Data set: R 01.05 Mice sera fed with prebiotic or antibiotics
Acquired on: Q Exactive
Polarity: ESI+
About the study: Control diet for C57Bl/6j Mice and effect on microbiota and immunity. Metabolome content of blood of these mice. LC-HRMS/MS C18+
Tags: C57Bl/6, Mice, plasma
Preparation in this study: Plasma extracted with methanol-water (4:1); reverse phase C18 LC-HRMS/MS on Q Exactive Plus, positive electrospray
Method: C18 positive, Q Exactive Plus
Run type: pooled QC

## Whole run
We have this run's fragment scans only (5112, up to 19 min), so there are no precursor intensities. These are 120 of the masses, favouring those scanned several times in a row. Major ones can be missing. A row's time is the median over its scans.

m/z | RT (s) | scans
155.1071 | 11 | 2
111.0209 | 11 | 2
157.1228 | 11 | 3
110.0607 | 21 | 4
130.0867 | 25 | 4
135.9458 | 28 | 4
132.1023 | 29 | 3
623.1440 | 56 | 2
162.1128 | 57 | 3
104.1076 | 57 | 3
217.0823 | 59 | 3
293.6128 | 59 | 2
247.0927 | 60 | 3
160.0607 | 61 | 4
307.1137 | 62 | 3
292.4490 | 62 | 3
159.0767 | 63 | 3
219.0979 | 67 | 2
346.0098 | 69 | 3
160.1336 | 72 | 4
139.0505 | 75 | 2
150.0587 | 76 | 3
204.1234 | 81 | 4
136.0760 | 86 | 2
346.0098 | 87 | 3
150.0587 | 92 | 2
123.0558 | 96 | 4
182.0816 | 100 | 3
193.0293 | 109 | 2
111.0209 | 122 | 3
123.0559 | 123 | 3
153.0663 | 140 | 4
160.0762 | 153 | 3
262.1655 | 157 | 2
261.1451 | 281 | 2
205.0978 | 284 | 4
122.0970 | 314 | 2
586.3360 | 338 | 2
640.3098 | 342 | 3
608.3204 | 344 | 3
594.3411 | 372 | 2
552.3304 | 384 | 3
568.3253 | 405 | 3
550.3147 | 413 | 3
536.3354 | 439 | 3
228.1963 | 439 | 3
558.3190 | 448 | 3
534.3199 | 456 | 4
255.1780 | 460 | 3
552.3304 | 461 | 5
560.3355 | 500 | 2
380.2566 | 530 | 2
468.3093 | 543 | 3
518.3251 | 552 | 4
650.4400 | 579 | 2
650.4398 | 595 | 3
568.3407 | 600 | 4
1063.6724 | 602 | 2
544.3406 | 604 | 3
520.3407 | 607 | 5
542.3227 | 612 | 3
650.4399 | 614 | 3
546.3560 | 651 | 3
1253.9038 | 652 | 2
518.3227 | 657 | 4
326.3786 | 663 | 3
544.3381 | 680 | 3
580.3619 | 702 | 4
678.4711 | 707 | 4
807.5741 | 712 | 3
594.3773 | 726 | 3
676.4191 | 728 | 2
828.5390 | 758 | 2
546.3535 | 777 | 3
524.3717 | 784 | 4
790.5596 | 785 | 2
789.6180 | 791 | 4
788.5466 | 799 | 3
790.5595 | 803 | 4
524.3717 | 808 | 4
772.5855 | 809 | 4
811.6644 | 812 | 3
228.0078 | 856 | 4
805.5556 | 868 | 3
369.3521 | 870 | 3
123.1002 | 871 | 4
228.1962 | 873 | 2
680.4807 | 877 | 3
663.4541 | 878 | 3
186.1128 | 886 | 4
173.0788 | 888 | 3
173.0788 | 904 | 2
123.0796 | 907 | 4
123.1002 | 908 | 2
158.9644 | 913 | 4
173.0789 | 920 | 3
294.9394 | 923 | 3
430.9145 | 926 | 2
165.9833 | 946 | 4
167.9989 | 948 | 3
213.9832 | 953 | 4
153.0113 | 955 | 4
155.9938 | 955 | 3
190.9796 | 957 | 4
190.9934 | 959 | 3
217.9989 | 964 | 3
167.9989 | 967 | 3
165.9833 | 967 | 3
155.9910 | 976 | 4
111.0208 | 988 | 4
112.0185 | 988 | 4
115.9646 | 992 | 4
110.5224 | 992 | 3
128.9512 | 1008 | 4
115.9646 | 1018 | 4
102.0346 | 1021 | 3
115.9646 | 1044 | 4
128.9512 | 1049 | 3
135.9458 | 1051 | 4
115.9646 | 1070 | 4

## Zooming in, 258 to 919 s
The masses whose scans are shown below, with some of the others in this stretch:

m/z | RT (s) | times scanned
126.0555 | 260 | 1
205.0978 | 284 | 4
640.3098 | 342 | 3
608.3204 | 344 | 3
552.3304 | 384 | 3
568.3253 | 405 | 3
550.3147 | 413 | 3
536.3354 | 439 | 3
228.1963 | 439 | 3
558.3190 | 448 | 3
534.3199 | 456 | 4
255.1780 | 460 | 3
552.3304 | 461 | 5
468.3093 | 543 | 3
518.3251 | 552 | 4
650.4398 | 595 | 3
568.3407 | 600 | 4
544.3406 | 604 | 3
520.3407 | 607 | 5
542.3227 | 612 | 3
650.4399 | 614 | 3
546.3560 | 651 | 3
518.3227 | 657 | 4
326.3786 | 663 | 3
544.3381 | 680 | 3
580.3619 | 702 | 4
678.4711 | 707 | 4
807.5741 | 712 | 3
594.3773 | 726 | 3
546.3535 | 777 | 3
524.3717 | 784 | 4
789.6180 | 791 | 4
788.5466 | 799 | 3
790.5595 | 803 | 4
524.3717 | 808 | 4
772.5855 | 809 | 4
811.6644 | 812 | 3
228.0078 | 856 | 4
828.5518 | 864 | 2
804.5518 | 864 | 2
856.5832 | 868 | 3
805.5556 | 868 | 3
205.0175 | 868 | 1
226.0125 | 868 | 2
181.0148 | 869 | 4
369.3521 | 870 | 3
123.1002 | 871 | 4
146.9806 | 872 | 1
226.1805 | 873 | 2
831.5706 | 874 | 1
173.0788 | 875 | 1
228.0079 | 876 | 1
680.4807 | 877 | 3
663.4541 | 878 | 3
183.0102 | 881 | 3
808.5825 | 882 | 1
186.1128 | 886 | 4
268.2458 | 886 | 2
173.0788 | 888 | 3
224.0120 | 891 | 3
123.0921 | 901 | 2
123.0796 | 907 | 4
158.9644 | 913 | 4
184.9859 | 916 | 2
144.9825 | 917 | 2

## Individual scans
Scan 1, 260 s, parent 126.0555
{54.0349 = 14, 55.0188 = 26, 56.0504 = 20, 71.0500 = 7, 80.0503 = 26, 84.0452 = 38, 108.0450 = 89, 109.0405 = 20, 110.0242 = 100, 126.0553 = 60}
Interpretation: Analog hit: Thymine | Cc1cnc(O)nc1O | [M+H]+ | delta -0.9952 | +CH -N. Ion C6H8NO2+, neutral C6H7NO2. The formula is firmer than the structure.
Peak assignments:
- 54.0349 = C3H4N+ (C3H4O2 lost)
- 56.0504 = C3H6N+ (C3H2O2 lost)
- 80.0503 = C5H6N+ (CH2O2 lost)
- 84.0452 = C4H6NO+ (C2H2O lost)
- 108.0450 = C6H6NO+ (H2O lost)
- 110.0242 = C5H4NO2+ (CH4 lost)
- 126.0553 = C6H8NO2+ (precursor)

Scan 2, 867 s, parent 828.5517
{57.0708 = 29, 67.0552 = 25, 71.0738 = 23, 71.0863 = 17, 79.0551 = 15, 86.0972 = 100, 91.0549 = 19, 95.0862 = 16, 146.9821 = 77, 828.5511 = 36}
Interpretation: Probably PC 38:6, C46H80NO8P, as [M+Na]+. Estimated probability 0.84.
Peak assignments:
- 57.0708 = C4H9+
- 67.0552 = C5H7+
- 71.0863 = C5H11+
- 79.0551 = C6H7+
- 86.0972 = C5H12N+
- 91.0549 = C7H7+
- 95.0862 = C7H11+
- 146.9821 = C2H5NaO4P+
- 828.5511 = C46H80NNaO8P+ (precursor)

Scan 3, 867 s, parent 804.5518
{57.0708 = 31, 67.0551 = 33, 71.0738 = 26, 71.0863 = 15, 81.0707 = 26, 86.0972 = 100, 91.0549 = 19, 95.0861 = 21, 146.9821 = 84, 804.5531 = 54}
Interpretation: C44H80NNaO8P+; most likely C44H80NO8P as [M+Na]+. No structure assigned. Estimated probability 0.90.
Peak assignments:
- 57.0708 = C4H9+
- 67.0551 = C5H7+
- 71.0863 = C5H11+
- 81.0707 = C6H9+
- 86.0972 = C5H12N+
- 91.0549 = C7H7+
- 95.0861 = C7H11+
- 146.9821 = C2H5NaO4P+
- 804.5531 = C44H80NNaO8P+ (precursor)

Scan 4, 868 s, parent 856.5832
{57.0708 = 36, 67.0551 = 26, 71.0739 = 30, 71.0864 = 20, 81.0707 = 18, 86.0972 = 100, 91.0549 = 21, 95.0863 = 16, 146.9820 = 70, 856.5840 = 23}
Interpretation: Probably PC 40:6, C48H84NO8P, as [M+Na]+. Estimated probability 0.90.
Peak assignments:
- 57.0708 = C4H9+
- 67.0551 = C5H7+
- 71.0864 = C5H11+
- 81.0707 = C6H9+
- 86.0972 = C5H12N+
- 91.0549 = C7H7+
- 95.0863 = C7H11+
- 146.9820 = C2H5NaO4P+
- 856.5840 = C48H84NNaO8P+ (precursor)

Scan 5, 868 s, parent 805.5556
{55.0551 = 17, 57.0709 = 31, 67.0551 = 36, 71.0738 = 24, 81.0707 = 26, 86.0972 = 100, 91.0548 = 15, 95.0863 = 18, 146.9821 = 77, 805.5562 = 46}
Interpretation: Probably PC 36:4, C44H80NO8P, as [M+Na]+. The selected precursor is its M+1 isotope peak. Estimated probability 0.82.

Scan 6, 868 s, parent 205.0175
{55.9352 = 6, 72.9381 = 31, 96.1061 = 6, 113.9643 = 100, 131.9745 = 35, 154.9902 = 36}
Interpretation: Likely inorganic or metal-containing ion. Estimated probability 0.80.

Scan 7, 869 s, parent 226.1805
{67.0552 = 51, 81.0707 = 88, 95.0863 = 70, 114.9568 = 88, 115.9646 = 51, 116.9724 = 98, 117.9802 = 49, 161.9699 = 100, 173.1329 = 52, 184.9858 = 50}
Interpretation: Composition C13H24NO2+; not identified further. This scan alone may not settle the call. Much of the strong signal is not assigned to this ion.

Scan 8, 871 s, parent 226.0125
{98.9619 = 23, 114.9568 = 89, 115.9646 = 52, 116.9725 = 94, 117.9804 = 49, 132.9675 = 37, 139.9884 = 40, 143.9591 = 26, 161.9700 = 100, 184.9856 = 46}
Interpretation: Likely inorganic or metal-containing ion. Estimated probability 0.80.

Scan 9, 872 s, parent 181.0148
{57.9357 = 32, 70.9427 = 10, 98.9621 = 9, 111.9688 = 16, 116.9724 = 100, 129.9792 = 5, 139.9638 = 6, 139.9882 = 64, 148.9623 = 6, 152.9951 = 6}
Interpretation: Likely inorganic or metal-containing ion. Estimated probability 0.80.

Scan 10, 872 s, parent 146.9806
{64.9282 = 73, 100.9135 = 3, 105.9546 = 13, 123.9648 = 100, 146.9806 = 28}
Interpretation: Likely inorganic or metal-containing ion. Estimated probability 0.80.

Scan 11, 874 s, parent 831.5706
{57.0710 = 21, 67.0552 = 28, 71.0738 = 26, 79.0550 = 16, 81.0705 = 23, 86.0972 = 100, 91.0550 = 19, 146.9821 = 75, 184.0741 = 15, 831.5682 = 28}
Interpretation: A weak lead: PC 38:5, C46H82NO8P, [M+Na]+. The selected precursor is its M+1 isotope peak. Estimated probability 0.61.

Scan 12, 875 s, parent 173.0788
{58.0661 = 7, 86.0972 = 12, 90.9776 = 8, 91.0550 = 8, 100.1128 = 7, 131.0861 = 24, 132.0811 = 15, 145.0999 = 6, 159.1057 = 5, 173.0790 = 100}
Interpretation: Formula: undetermined. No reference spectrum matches.

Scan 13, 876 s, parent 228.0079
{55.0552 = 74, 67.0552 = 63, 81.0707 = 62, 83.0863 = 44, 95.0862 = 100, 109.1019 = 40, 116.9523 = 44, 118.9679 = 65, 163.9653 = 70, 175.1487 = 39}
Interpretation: Likely inorganic or metal-containing ion. This scan alone may not settle the call. Estimated probability 0.78.

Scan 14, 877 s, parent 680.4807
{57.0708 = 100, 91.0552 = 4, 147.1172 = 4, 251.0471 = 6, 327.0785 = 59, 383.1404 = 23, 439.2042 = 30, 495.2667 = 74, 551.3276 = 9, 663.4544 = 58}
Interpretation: Likely Tris(2,4-di-tert-butylphenyl)phosphate, CC(C)(C)c1ccc(OP(=O)(Oc2ccc(C(C)(C)C)cc2C(C)(C)C)Oc2ccc(C(C)(C)C)cc2C(C)(C)C)c(C(C)(C)C)c1 (C42H63O4P, [M+NH4]+). Estimated probability 0.73.
Peak assignments:
- 57.0708 = C4H9+ (piece *C(C)(C)C)
- 91.0552 = C7H7+
- 147.1172 = C11H15+
- 439.2042 = C26H32O4P+
- 495.2667 = C30H40O4P+
Ranked candidates for C42H63O4P [M+NH4]+:
- 73% Tris(2,4-di-tert-butylphenyl)phosphate, CC(C)(C)c1ccc(OP(=O)(Oc2ccc(C(C)(C)C)cc2C(C)(C)C)Oc2ccc(C(C)(C)C)cc2C(C)(C)C)c(C(C)(C)C)c1
- 27% other

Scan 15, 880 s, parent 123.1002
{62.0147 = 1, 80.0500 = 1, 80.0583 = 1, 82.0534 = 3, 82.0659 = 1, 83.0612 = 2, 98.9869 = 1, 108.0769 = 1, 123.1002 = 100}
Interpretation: Formula: undetermined. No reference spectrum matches.

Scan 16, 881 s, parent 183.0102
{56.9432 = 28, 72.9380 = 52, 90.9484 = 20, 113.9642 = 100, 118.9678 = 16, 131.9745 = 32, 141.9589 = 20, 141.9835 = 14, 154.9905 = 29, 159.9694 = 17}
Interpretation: Likely inorganic or metal-containing ion. Estimated probability 0.80.

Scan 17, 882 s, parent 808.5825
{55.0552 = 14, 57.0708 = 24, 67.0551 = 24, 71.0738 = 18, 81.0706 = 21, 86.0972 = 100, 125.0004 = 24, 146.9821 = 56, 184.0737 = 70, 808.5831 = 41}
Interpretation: Best ion formula, uncertain: C44H84NNaO8P+. Estimated probability 0.52.
Peak assignments:
- 55.0552 = C4H7+
- 57.0708 = C4H9+
- 67.0551 = C5H7+
- 81.0706 = C6H9+
- 86.0972 = C5H12N+
- 146.9821 = C2H5NaO4P+
- 808.5831 = C44H84NNaO8P+ (precursor)

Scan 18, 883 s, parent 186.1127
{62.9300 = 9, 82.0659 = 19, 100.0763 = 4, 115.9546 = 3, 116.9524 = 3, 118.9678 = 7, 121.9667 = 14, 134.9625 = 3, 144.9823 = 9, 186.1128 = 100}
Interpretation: Likely inorganic or metal-containing ion. This scan alone may not settle the call. Estimated probability 0.77.

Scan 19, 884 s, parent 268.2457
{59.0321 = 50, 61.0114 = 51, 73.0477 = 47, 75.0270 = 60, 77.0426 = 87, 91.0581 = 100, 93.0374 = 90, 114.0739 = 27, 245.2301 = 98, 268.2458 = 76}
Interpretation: Formula: undetermined. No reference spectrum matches.

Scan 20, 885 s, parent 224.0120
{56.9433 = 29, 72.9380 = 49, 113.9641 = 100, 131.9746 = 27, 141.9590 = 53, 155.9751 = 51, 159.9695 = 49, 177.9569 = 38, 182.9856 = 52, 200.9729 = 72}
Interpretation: Likely inorganic or metal-containing ion. Estimated probability 0.80.

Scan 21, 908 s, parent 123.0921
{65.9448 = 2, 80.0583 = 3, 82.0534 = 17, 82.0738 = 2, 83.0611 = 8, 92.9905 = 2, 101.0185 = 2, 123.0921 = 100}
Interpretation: Low-mass fragments fit 83.0611 C4H7N2+. Formula candidates: C7H11N2+ 0.46. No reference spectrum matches.

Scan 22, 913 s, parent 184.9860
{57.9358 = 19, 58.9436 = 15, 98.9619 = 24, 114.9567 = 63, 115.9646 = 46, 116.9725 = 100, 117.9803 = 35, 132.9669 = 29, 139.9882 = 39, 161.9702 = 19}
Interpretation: Likely inorganic or metal-containing ion. Estimated probability 0.80.

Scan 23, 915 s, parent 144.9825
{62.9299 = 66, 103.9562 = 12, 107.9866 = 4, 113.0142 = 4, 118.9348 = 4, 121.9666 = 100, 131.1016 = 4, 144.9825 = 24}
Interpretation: Likely inorganic or metal-containing ion. Estimated probability 0.80.

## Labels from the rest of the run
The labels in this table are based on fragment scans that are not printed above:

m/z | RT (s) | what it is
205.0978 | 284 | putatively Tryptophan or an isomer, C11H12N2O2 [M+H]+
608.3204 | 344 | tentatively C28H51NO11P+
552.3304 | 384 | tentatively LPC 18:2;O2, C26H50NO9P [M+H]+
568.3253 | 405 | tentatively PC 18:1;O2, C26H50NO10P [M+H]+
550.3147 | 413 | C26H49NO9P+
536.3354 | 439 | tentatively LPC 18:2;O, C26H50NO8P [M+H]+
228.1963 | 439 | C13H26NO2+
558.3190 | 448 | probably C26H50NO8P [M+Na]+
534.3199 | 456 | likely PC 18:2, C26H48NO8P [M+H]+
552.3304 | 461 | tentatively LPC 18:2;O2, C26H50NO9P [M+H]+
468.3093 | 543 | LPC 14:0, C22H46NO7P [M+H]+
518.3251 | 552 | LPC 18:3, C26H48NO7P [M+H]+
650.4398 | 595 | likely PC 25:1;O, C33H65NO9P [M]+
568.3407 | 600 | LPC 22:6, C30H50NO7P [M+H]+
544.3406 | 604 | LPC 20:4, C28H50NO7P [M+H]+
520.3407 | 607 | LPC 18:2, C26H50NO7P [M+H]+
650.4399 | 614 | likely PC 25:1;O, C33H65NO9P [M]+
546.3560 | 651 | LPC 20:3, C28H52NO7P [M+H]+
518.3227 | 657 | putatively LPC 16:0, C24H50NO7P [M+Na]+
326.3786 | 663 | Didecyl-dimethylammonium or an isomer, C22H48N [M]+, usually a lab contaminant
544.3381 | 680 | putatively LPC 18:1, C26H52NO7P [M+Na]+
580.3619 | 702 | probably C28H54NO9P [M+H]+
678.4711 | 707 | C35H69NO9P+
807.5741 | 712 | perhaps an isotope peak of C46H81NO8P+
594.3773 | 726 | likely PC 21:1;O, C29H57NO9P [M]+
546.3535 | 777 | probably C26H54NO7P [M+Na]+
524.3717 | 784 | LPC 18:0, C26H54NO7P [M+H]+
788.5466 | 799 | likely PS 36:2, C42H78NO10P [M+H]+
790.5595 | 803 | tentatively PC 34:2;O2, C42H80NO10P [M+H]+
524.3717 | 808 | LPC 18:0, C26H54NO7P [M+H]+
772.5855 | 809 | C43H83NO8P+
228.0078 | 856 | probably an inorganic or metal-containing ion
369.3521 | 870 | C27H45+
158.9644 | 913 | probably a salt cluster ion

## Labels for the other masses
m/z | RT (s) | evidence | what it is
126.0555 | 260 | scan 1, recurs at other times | probably C6H7NO2 [M+H]+ (perhaps background, or a peak's tail)
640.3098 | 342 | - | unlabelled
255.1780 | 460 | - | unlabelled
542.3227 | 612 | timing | probably [M+Na]+ of the molecule that gives 520.3407 (LPC 18:2)
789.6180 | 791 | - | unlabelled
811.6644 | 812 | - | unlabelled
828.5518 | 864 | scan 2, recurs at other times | likely PC 38:6, C46H80NO8P [M+Na]+ (perhaps background, or a peak's tail)
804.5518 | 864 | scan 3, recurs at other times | probably C44H80NO8P [M+Na]+ (perhaps background, or a peak's tail)
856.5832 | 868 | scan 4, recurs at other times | likely PC 40:6, C48H84NO8P [M+Na]+ (perhaps background, or a peak's tail)
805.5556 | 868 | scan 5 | perhaps an isotope peak of C44H80NNaO8P+
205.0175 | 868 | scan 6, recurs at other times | probably an inorganic or metal-containing ion (perhaps background, or a peak's tail)
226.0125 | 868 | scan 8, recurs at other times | probably an inorganic or metal-containing ion (perhaps background, or a peak's tail)
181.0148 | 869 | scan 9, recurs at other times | probably an inorganic or metal-containing ion (perhaps background, or a peak's tail)
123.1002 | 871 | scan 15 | unlabelled
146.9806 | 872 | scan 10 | probably an inorganic or metal-containing ion
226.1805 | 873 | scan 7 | probably C13H24NO2+ (the spectrum may be mixed)
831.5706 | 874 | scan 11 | perhaps an isotope peak of C46H82NNaO8P+
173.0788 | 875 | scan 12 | unlabelled
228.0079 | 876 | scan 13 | probably an inorganic or metal-containing ion
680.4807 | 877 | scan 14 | likely Tris(2,4-di-tert-butylphenyl)phosphate, C42H63O4P [M+NH4]+, usually a lab contaminant
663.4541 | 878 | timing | probably [M+H]+ of the molecule that gives 680.4807 (likely Tris(2,4-di-tert-butylphenyl)phosphate), usually a lab contaminant
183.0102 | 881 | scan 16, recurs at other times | probably an inorganic or metal-containing ion (perhaps background, or a peak's tail)
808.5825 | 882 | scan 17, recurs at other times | tentatively C44H84NNaO8P+ (perhaps background, or a peak's tail)
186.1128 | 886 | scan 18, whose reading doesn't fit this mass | unlabelled
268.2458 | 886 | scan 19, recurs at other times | unlabelled (perhaps background, or a peak's tail)
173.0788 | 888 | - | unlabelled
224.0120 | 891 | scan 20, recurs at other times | probably an inorganic or metal-containing ion (perhaps background, or a peak's tail)
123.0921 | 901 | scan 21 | unlabelled
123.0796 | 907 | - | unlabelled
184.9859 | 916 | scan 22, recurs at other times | probably an inorganic or metal-containing ion (perhaps background, or a peak's tail)
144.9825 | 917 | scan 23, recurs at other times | probably an inorganic or metal-containing ion (perhaps background, or a peak's tail)

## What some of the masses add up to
- At 607 s, 2 masses probably come from one molecule, LPC 18:2 (C26H50NO7P): 520.3407 [M+H]+ and 542.3227 [M+Na]+.
- At 877 s, 2 masses probably come from one molecule, likely Tris(2,4-di-tert-butylphenyl)phosphate (C42H63O4P), usually a lab contaminant: 680.4807 [M+NH4]+ and 663.4541 [M+H]+.